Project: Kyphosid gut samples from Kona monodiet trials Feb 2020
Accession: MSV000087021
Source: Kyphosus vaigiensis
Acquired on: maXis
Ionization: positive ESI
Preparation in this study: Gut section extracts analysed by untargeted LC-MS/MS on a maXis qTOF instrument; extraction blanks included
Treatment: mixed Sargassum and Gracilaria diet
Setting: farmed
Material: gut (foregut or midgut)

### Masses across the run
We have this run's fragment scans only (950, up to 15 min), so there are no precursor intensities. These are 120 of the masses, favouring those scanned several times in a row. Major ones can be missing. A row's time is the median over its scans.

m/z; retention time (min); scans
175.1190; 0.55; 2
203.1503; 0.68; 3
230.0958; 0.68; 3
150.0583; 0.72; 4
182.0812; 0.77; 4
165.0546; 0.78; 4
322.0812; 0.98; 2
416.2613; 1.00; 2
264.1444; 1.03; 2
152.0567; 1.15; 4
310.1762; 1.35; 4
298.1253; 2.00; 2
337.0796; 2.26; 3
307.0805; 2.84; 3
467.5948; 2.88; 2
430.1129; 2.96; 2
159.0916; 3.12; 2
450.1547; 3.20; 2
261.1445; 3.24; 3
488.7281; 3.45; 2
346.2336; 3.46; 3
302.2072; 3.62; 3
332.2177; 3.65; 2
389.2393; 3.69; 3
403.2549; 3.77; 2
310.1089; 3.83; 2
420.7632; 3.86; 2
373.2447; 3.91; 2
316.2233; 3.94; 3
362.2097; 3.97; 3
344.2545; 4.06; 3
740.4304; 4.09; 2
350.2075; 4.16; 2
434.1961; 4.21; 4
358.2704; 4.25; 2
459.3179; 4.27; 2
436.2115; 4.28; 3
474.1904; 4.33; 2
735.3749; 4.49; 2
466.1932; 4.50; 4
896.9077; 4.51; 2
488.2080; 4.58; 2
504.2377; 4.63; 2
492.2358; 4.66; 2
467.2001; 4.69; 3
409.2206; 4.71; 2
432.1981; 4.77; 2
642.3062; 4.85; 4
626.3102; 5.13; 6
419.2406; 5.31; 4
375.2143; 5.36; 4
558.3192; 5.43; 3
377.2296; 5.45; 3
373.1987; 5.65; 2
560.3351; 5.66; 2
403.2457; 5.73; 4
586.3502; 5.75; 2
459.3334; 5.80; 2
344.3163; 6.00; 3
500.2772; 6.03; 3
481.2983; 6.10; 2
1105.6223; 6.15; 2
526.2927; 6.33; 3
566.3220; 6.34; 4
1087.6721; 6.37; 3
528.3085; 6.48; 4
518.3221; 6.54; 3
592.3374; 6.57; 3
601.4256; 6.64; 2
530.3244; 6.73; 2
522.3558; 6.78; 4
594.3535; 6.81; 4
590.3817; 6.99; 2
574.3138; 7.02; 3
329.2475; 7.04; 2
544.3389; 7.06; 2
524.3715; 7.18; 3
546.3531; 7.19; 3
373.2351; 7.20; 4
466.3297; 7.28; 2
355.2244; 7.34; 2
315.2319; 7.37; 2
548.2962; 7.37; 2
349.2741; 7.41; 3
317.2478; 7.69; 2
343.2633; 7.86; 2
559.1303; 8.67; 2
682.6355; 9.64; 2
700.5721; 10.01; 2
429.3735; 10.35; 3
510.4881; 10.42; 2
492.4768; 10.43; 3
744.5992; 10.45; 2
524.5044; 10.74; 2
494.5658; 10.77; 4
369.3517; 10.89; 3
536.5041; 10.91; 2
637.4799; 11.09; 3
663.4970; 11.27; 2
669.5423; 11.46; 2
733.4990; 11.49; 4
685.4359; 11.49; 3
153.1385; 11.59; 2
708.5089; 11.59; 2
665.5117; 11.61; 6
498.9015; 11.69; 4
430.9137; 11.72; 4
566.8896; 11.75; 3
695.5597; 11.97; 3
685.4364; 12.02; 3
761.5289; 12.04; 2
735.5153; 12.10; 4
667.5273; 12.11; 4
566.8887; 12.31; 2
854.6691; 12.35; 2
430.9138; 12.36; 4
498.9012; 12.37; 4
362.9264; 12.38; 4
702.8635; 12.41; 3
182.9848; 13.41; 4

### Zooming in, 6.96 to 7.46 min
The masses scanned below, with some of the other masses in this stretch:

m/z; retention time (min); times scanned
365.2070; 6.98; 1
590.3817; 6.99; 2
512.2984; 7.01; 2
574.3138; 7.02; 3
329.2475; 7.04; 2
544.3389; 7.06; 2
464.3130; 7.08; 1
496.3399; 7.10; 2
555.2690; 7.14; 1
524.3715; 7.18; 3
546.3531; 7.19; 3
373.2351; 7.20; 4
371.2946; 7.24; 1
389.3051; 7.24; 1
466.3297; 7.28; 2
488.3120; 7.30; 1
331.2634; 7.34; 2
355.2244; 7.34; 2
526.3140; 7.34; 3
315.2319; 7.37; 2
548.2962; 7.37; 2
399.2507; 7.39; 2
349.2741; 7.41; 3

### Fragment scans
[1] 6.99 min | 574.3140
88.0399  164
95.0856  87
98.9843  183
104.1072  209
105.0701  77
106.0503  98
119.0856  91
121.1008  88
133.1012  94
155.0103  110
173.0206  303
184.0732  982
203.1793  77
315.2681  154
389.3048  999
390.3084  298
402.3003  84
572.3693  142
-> A weak lead: LPS 22:4, C28H48NO9P, [M+H]+. (p = 0.60).
Fragment ions: 88.0399: C3H6NO2+ | 95.0856: C7H11+ | 98.9843: H4O4P+ | 104.1072: C5H14NO+ | 105.0701: C8H9+ | 106.0503: C3H8NO3+ | 119.0856: C9H11+ | 121.1008: C9H13+ | 133.1012: C10H13+ | 155.0103: C3H8O5P+ | 173.0206: C3H10O6P+ | 184.0732: C5H15NO4P+ | 203.1793: C15H23+ | 315.2681: C22H35O+ | 389.3048: C25H41O3+ | 402.3003: C25H40NO3+

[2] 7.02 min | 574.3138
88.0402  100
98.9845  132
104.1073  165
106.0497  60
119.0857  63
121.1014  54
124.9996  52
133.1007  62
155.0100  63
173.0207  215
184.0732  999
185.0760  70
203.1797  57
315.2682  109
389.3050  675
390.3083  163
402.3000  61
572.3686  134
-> A weak lead: LPS 22:4, C28H48NO9P, [M+H]+. (p = 0.60).
Fragment ions: 88.0402: C3H6NO2+ | 98.9845: H4O4P+ | 104.1073: C5H14NO+ | 106.0497: C3H8NO3+ | 119.0857: C9H11+ | 121.1014: C9H13+ | 124.9996: C2H6O4P+ | 133.1007: C10H13+ | 155.0100: C3H8O5P+ | 173.0207: C3H10O6P+ | 184.0732: C5H15NO4P+ | 203.1797: C15H23+ | 315.2682: C22H35O+ | 389.3050: C25H41O3+ | 402.3000: C25H40NO3+

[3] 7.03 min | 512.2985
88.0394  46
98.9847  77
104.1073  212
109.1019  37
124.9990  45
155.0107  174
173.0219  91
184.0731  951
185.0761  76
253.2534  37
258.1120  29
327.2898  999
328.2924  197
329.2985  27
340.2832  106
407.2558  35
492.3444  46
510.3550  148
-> Likely the lipid LPS 17:0 (C23H46NO9P, [M+H]+). (p = 0.73).
Fragment ions: 88.0394: C3H6NO2+ | 98.9847: H4O4P+ | 104.1073: C5H14NO+ | 124.9990: C2H6O4P+ | 155.0107: C3H8O5P+ | 173.0219: C3H10O6P+ | 184.0731: C5H15NO4P+ | 327.2898: C20H39O3+

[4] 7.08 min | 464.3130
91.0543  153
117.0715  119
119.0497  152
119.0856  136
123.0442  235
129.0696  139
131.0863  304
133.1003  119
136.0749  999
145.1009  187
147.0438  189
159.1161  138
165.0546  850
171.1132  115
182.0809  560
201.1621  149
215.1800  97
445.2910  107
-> A weak lead: LPE O-18:2, C23H46NO6P, [M+H]+. A better scan would help confirm this. (p = 0.69).
Fragment ions: 91.0543: C7H7+ | 119.0497: C8H7O+ | 119.0856: C9H11+ | 123.0442: C7H7O2+ | 129.0696: C10H9+ | 131.0863: C10H11+ | 133.1003: C10H13+ | 136.0749: C8H10NO+ | 145.1009: C11H13+ | 147.0438: C9H7O2+ | 159.1161: C12H15+ | 165.0546: C9H9O3+ | 182.0809: C9H12NO3+ | 215.1800: C16H23+

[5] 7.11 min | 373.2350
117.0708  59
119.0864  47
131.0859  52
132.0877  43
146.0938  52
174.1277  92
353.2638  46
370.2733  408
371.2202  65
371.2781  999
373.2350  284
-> Best ion formula, uncertain: C21H34NaO4+. A better scan would help confirm this. Some main peaks are unassigned, so the spectrum may be mixed.

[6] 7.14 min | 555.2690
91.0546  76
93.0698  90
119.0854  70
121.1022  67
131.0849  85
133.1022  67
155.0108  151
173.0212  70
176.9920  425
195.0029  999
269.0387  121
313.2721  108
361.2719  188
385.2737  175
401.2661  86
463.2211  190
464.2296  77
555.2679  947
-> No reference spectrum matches. Formula: undetermined. Small ions: 119.0854 C9H11+, 93.0698 C7H9+, 91.0546 C7H7+.

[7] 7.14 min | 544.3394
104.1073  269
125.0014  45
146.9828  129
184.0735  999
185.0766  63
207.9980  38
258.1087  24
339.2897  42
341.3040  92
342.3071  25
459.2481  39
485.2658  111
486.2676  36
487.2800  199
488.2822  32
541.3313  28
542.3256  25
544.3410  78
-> Likely the lipid LPC 20:4 (C28H50NO7P, [M+H]+). (p = 0.87).
Fragment ions: 104.1073: C5H14NO+ | 184.0735: C5H15NO4P+ | 339.2897: C21H39O3+ | 485.2658: C25H42O7P+ | 544.3410: precursor

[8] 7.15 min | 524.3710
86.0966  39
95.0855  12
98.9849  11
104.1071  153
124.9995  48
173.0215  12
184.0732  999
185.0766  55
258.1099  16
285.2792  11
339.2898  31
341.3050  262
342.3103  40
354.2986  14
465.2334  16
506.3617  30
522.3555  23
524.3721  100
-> lysophosphatidylcholine; LPC 18:0; C26H54NO7P; [M+H]+.
Fragment ions: 104.1071: C5H14NO+ | 124.9995: C2H6O4P+ | 184.0732: C5H15NO4P+ | 341.3050: C21H41O3+ | 524.3721: precursor

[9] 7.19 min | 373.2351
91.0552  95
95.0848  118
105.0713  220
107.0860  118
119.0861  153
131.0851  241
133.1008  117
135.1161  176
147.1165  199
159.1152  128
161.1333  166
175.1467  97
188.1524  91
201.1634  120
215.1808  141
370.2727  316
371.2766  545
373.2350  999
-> Ion C21H34NaO4+, likely [M+Na]+ of C21H34O4; structure open. (p = 0.77).
Chance of each structure for C21H34O4 [M+Na]+: Tetrahydrocorticosterone, CC12CC(O)C3C(CCC4CC(O)CCC43C)C1CCC2C(=O)CO: 0.47 | other: 0.53
Fragment ions: 91.0552: C7H7+ | 95.0848: C7H11+ | 107.0860: C8H11+ | 119.0861: C9H11+ | 131.0851: C10H11+ | 133.1008: C10H13+ | 135.1161: C10H15+ | 147.1165: C11H15+ | 161.1333: C12H17+ | 201.1634: C15H21+ | 373.2350: precursor

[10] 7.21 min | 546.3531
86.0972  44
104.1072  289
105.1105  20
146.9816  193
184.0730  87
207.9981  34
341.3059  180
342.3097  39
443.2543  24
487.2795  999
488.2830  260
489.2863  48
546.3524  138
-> Comes out with scan 8, and together they fit one molecule, C26H54NO7P, as [M+H]+ there and [M+Na]+ here. C26H54NO7P, seen as [M+Na]+: LPC 18:0. Branching and the place of the chain on the backbone are not determined. Compound class: lysophosphatidylcholine.
Fragment ions: 86.0972: C5H12N+ | 104.1072: C5H14NO+ | 146.9816: C2H5NaO4P+ | 341.3059: C21H41O3+ | 487.2795: C23H45NaO7P+ | 546.3524: precursor

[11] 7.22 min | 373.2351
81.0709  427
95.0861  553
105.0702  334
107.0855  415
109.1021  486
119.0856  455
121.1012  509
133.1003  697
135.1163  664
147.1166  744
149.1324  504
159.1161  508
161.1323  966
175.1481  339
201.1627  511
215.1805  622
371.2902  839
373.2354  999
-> Ion C21H34NaO4+, likely [M+Na]+ of C21H34O4; structure open. (p = 0.72).
Chance of each structure for C21H34O4 [M+Na]+: Tetrahydrocorticosterone, CC12CC(O)C3C(CCC4CC(O)CCC43C)C1CCC2C(=O)CO: 0.28 | 3,16,17-trihydroxy-17-acetyl-androstane, CC(=O)C1(O)C(O)CC2C3CCC4CC(O)CCC4(C)C3CCC21C: 0.07 | COC(=O)C1CC(O)C2C3CCC4CC(O)CCC4(C)C3CCC12C: 0.06 | COC(=O)C1CCC2C3CCC4CC(O)CCC4(C)C3CC(O)C12C: 0.05 | other: 0.54
Fragment ions: 95.0861: C7H11+ | 105.0702: C8H9+ | 107.0855: C8H11+ | 109.1021: C8H13+ | 119.0856: C9H11+ | 121.1012: C9H13+ | 133.1003: C10H13+ | 135.1163: C10H15+ | 147.1166: C11H15+ | 149.1324: C11H17+ | 159.1161: C12H15+ | 161.1323: C12H17+ | 175.1481: C13H19+ | 215.1805: C16H23+ | 373.2354: precursor

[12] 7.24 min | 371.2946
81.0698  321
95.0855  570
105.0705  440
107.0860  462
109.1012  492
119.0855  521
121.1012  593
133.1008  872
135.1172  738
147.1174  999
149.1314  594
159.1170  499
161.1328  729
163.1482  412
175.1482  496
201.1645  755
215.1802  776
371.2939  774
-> The ion is C25H39O2+. (p = 1.00). Class: Steroids and steroid derivatives.
Fragment ions: 81.0698: C6H9+ | 95.0855: C7H11+ | 105.0705: C8H9+ | 107.0860: C8H11+ | 109.1012: C8H13+ | 119.0855: C9H11+ | 121.1012: C9H13+ | 133.1008: C10H13+ | 135.1172: C10H15+ | 147.1174: C11H15+ | 159.1170: C12H15+ | 161.1328: C12H17+ | 163.1482: C12H19+ | 175.1482: C13H19+ | 201.1645: C15H21+ | 215.1802: C16H23+ | 371.2939: precursor

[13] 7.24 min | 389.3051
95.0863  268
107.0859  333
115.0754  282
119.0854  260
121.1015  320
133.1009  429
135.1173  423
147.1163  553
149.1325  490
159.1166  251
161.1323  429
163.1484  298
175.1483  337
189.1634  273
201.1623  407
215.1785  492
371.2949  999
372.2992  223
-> The ion is C25H41O3+. (p = 1.00). Class: Steroids and steroid derivatives.
Chance of each structure for C25H42O4 [M+H-H2O]+: Methyl Deoxycholate, COC(=O)CCC(C)C1CCC2C3CCC4CC(O)CCC4(C)C3CC(O)C12C: 0.23 | COC1CCC2(C)C(CCC3C2CC(O)C2(C)C(C(C)CCC(=O)O)CCC32)C1: 0.03 | other: 0.74
Fragment ions: 95.0863: C7H11+ | 107.0859: C8H11+ | 115.0754: C6H11O2+ | 119.0854: C9H11+ | 121.1015: C9H13+ | 133.1009: C10H13+ | 135.1173: C10H15+ | 147.1163: C11H15+ | 149.1325: C11H17+ | 159.1166: C12H15+ | 161.1323: C12H17+ | 163.1484: C12H19+ | 175.1483: C13H19+ | 189.1634: C14H21+ | 371.2949: C25H39O2+

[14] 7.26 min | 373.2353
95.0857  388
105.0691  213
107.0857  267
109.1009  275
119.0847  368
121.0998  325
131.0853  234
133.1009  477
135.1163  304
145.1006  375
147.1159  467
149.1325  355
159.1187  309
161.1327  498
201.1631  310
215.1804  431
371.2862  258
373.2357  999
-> Ion C21H34NaO4+, likely [M+Na]+ of C21H34O4; structure open. (p = 0.71).
Chance of each structure for C21H34O4 [M+Na]+: Tetrahydrocorticosterone, CC12CC(O)C3C(CCC4CC(O)CCC43C)C1CCC2C(=O)CO: 0.28 | 3,16,17-trihydroxy-17-acetyl-androstane, CC(=O)C1(O)C(O)CC2C3CCC4CC(O)CCC4(C)C3CCC21C: 0.07 | COC(=O)C1CC(O)C2C3CCC4CC(O)CCC4(C)C3CCC12C: 0.06 | COC(=O)C1CCC2C3CCC4CC(O)CCC4(C)C3CC(O)C12C: 0.05 | other: 0.54
Fragment ions: 95.0857: C7H11+ | 105.0691: C8H9+ | 107.0857: C8H11+ | 109.1009: C8H13+ | 119.0847: C9H11+ | 131.0853: C10H11+ | 133.1009: C10H13+ | 135.1163: C10H15+ | 145.1006: C11H13+ | 147.1159: C11H15+ | 149.1325: C11H17+ | 161.1327: C12H17+ | 201.1631: C15H21+ | 215.1804: C16H23+ | 373.2357: precursor

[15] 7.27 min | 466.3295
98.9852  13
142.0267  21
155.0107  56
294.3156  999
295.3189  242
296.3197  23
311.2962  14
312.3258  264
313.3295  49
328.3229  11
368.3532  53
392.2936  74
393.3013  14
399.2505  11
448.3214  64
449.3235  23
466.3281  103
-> Ion C23H49NO6P+, likely [M+H]+ of C23H48NO6P; structure open. (p = 0.98). Class: Glycerophospholipids.
Chance of each structure for C23H48NO6P [M+H]+: CCCCCCCCC=CCCCCCCCCNCCOP(=O)(O)OCC(O)CO (in silico): 0.09 | other: 0.91
Fragment ions: 155.0107: C3H8O5P+ | 294.3156: C20H40N+ | 312.3258: C20H42NO+ | 368.3532: C23H46NO2+ | 392.2936: C20H43NO4P+ | 466.3281: precursor

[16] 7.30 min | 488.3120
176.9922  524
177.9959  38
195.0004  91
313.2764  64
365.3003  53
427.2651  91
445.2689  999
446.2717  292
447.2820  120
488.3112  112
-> Elutes with scan 15, and the two masses fit one molecule, C23H48NO6P, as [M+H]+ there and [M+Na]+ here. Likely the lipid LPE O-18:1 (C23H48NO6P, [M+Na]+). (p = 0.71).
Fragment ions: 176.9922: C3H7NaO5P+ | 445.2689: C21H43NaO6P+ | 488.3112: precursor

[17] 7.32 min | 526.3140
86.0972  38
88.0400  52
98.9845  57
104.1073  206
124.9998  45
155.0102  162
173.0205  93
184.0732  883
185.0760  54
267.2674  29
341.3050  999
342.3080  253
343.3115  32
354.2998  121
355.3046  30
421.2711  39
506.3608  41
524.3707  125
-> A weak lead: LPS 18:0, C24H48NO9P, [M+H]+. (p = 0.58).
Fragment ions: 88.0400: C3H6NO2+ | 98.9845: H4O4P+ | 104.1073: C5H14NO+ | 124.9998: C2H6O4P+ | 155.0102: C3H8O5P+ | 173.0205: C3H10O6P+ | 184.0732: C5H15NO4P+ | 341.3050: C21H41O3+ | 354.2998: C21H40NO3+

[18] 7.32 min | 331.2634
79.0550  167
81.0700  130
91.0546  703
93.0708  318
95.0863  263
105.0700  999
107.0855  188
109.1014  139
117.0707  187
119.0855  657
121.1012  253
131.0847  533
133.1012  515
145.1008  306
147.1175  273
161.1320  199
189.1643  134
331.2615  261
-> Ion C22H35O2+, likely [M+H]+ of C22H34O2; structure open. (p = 0.80). Class: Fatty Acyls.
Fragment ions: 79.0550: C6H7+ | 81.0700: C6H9+ | 91.0546: C7H7+ | 93.0708: C7H9+ | 95.0863: C7H11+ | 105.0700: C8H9+ | 107.0855: C8H11+ | 109.1014: C8H13+ | 117.0707: C9H9+ | 119.0855: C9H11+ | 121.1012: C9H13+ | 131.0847: C10H11+ | 133.1012: C10H13+ | 145.1008: C11H13+ | 147.1175: C11H15+ | 161.1320: C12H17+ | 189.1643: C14H21+ | 331.2615: precursor

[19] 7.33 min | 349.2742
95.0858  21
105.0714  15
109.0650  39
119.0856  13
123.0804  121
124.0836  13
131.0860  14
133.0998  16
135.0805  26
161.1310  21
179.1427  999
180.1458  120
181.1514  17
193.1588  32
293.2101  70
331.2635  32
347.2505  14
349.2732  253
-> The ion is C22H37O3+. (p = 1.00).
Fragment ions: 123.0804: C8H11O+ | 179.1427: C12H19O+ | 349.2732: precursor

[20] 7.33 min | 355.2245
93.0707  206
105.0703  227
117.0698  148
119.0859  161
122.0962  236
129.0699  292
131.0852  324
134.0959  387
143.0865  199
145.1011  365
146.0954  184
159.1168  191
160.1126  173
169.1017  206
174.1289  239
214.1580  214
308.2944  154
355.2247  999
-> Best ion formula, uncertain: C21H32NaO3+. This ion alone may not settle the call.

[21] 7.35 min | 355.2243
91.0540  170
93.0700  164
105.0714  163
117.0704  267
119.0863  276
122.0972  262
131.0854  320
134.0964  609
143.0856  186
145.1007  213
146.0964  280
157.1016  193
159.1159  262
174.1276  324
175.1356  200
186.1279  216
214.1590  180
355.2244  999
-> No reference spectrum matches. Formula: undetermined. Small ions: 174.1276 C12H16N+, 157.1016 C12H13+, 146.0964 C10H12N+, 143.0856 C11H11+, 134.0964 C9H12N+, 131.0854 C10H11+, 117.0704 C9H9+, 93.0700 C7H9+, 91.0540 C7H7+. Often a marker: 91.0540 (benzyl or tropylium); isomers are possible.

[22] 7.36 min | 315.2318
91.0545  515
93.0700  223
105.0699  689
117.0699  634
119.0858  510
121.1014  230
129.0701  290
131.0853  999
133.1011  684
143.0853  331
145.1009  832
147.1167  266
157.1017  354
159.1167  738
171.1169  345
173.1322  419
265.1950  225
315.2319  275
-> A weak lead: FA 20:5;O methyl ester, C21H32O3, [M+H-H2O]+. (p = 0.68).
Fragment ions: 91.0545: C7H7+ | 93.0700: C7H9+ | 105.0699: C8H9+ | 117.0699: C9H9+ | 119.0858: C9H11+ | 121.1014: C9H13+ | 129.0701: C10H9+ | 131.0853: C10H11+ | 133.1011: C10H13+ | 143.0853: C11H11+ | 145.1009: C11H13+ | 147.1167: C11H15+ | 157.1017: C12H13+ | 159.1167: C12H15+ | 171.1169: C13H15+ | 173.1322: C13H17+ | 265.1950: C20H25+ | 315.2319: precursor

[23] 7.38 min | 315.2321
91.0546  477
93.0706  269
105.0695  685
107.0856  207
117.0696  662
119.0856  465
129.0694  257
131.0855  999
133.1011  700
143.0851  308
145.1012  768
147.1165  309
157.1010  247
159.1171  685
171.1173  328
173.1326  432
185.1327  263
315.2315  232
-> A weak lead: FA 20:5;O methyl ester, C21H32O3, [M+H-H2O]+. (p = 0.68).
Fragment ions: 91.0546: C7H7+ | 93.0706: C7H9+ | 105.0695: C8H9+ | 107.0856: C8H11+ | 117.0696: C9H9+ | 119.0856: C9H11+ | 129.0694: C10H9+ | 131.0855: C10H11+ | 133.1011: C10H13+ | 143.0851: C11H11+ | 145.1012: C11H13+ | 147.1165: C11H15+ | 157.1010: C12H13+ | 159.1171: C12H15+ | 171.1173: C13H15+ | 173.1326: C13H17+ | 185.1327: C14H17+ | 315.2315: precursor

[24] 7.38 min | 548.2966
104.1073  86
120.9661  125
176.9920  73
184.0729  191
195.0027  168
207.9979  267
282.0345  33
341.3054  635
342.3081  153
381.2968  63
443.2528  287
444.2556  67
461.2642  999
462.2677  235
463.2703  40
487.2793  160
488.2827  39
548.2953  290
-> Elutes with scan 17, and the two masses fit one molecule, C24H48NO9P, as [M+H]+ there and [M+Na]+ here. A weak lead: LPS 18:0, C24H48NO9P, [M+Na]+. (p = 0.60).
Fragment ions: 104.1073: C5H14NO+ | 176.9920: C3H7NaO5P+ | 195.0027: C3H9NaO6P+ | 207.9979: C3H8NNaO6P+ | 341.3054: C21H41O3+ | 381.2968: C21H42NaO4+ | 443.2528: C21H41NaO6P+ | 461.2642: C21H43NaO7P+ | 487.2793: C23H45NaO7P+ | 548.2953: precursor

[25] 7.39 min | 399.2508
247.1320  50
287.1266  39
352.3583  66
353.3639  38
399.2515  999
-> The ion is C23H36NaO4+. This ion alone may not settle the call.

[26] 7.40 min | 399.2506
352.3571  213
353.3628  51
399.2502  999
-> The ion is C23H36NaO4+. This ion alone may not settle the call.

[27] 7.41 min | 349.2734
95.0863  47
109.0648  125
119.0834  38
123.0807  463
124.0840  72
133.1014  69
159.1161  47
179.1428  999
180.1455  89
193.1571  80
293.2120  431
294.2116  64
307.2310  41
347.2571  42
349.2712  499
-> Ion C22H37O3+, likely [M+H]+ of C22H36O3; structure open. (p = 0.92).
Chance of each structure for C22H36O3 [M+H]+: 12,15-Epoxy-13,14-dimethyleicosa-10,12,14-trienoic acid, CCCCCc1oc(C=CCCCCCCCCC(=O)O)c(C)c1C: 0.50 | 10-(4-octylfuran-3-yl)dec-8-enoic acid, CCCCCCCCc1cocc1CC=CCCCCCCC(=O)O: 0.04 | other: 0.46
Fragment ions: 95.0863: C7H11+ | 109.0648: C7H9O+ | 123.0807: C8H11O+ | 133.1014: C10H13+ | 159.1161: C12H15+ | 179.1428: C12H19O+ | 293.2120: C18H29O3+ | 349.2712: precursor

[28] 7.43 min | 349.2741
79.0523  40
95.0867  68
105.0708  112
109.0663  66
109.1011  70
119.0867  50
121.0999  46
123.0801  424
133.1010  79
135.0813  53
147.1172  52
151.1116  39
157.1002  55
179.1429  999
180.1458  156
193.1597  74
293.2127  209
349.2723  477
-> Ion C22H37O3+, likely [M+H]+ of C22H36O3; structure open. (p = 0.92).
Chance of each structure for C22H36O3 [M+H]+: 12,15-Epoxy-13,14-dimethyleicosa-10,12,14-trienoic acid, CCCCCc1oc(C=CCCCCCCCCC(=O)O)c(C)c1C: 0.50 | 10-(4-octylfuran-3-yl)dec-8-enoic acid, CCCCCCCCc1cocc1CC=CCCCCCCC(=O)O: 0.04 | other: 0.46
Fragment ions: 105.0708: C8H9+ | 109.1011: C8H13+ | 123.0801: C8H11O+ | 133.1010: C10H13+ | 135.0813: C9H11O+ | 147.1172: C11H15+ | 179.1429: C12H19O+ | 193.1597: C13H21O+ | 349.2723: precursor

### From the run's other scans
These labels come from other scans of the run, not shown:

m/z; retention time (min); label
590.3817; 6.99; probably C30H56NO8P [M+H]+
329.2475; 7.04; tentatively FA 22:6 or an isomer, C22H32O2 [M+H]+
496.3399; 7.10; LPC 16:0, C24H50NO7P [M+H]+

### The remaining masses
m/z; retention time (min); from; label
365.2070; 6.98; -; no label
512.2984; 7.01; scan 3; likely LPS 17:0, C23H46NO9P [M+H]+
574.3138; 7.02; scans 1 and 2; tentatively LPS 22:4, C28H48NO9P [M+H]+
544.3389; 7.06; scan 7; likely LPC 20:4, C28H50NO7P [M+H]+
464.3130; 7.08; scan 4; tentatively LPE O-18:2, C23H46NO6P [M+H]+
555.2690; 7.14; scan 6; no label
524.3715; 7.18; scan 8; LPC 18:0, C26H54NO7P [M+H]+
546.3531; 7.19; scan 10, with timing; probably [M+Na]+ of the molecule that gives 524.3715 (LPC 18:0)
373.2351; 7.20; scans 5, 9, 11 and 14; probably C21H34O4 [M+Na]+
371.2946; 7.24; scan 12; C25H39O2+
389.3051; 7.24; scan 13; C25H41O3+
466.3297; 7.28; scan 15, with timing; probably [M+H]+ of the molecule that gives 488.3120 (likely LPE O-18:1)
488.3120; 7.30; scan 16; likely LPE O-18:1, C23H48NO6P [M+Na]+
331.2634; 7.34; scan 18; probably C22H34O2 [M+H]+
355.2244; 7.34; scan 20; tentatively C21H32NaO3+
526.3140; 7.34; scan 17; tentatively LPS 18:0, C24H48NO9P [M+H]+
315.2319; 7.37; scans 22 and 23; tentatively FA 20:5;O methyl ester, C21H32O3 [M+H-H2O]+
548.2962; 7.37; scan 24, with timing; probably [M+Na]+ of the molecule that gives 526.3140 (tentatively LPS 18:0)
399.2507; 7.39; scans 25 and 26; probably C23H36NaO4+
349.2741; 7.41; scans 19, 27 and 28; probably C22H36O3 [M+H]+

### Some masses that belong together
- At 7.18 min, 2 masses probably come from one molecule, LPC 18:0 (C26H54NO7P): 524.3715 [M+H]+ and 546.3531 [M+Na]+.
- At 7.30 min, 2 masses probably come from one molecule, likely LPE O-18:1 (C23H48NO6P): 488.3120 [M+Na]+ and 466.3297 [M+H]+.
- At 7.34 min, 2 masses probably come from one molecule, tentatively LPS 18:0 (C24H48NO9P): 526.3140 [M+H]+ and 548.2962 [M+Na]+.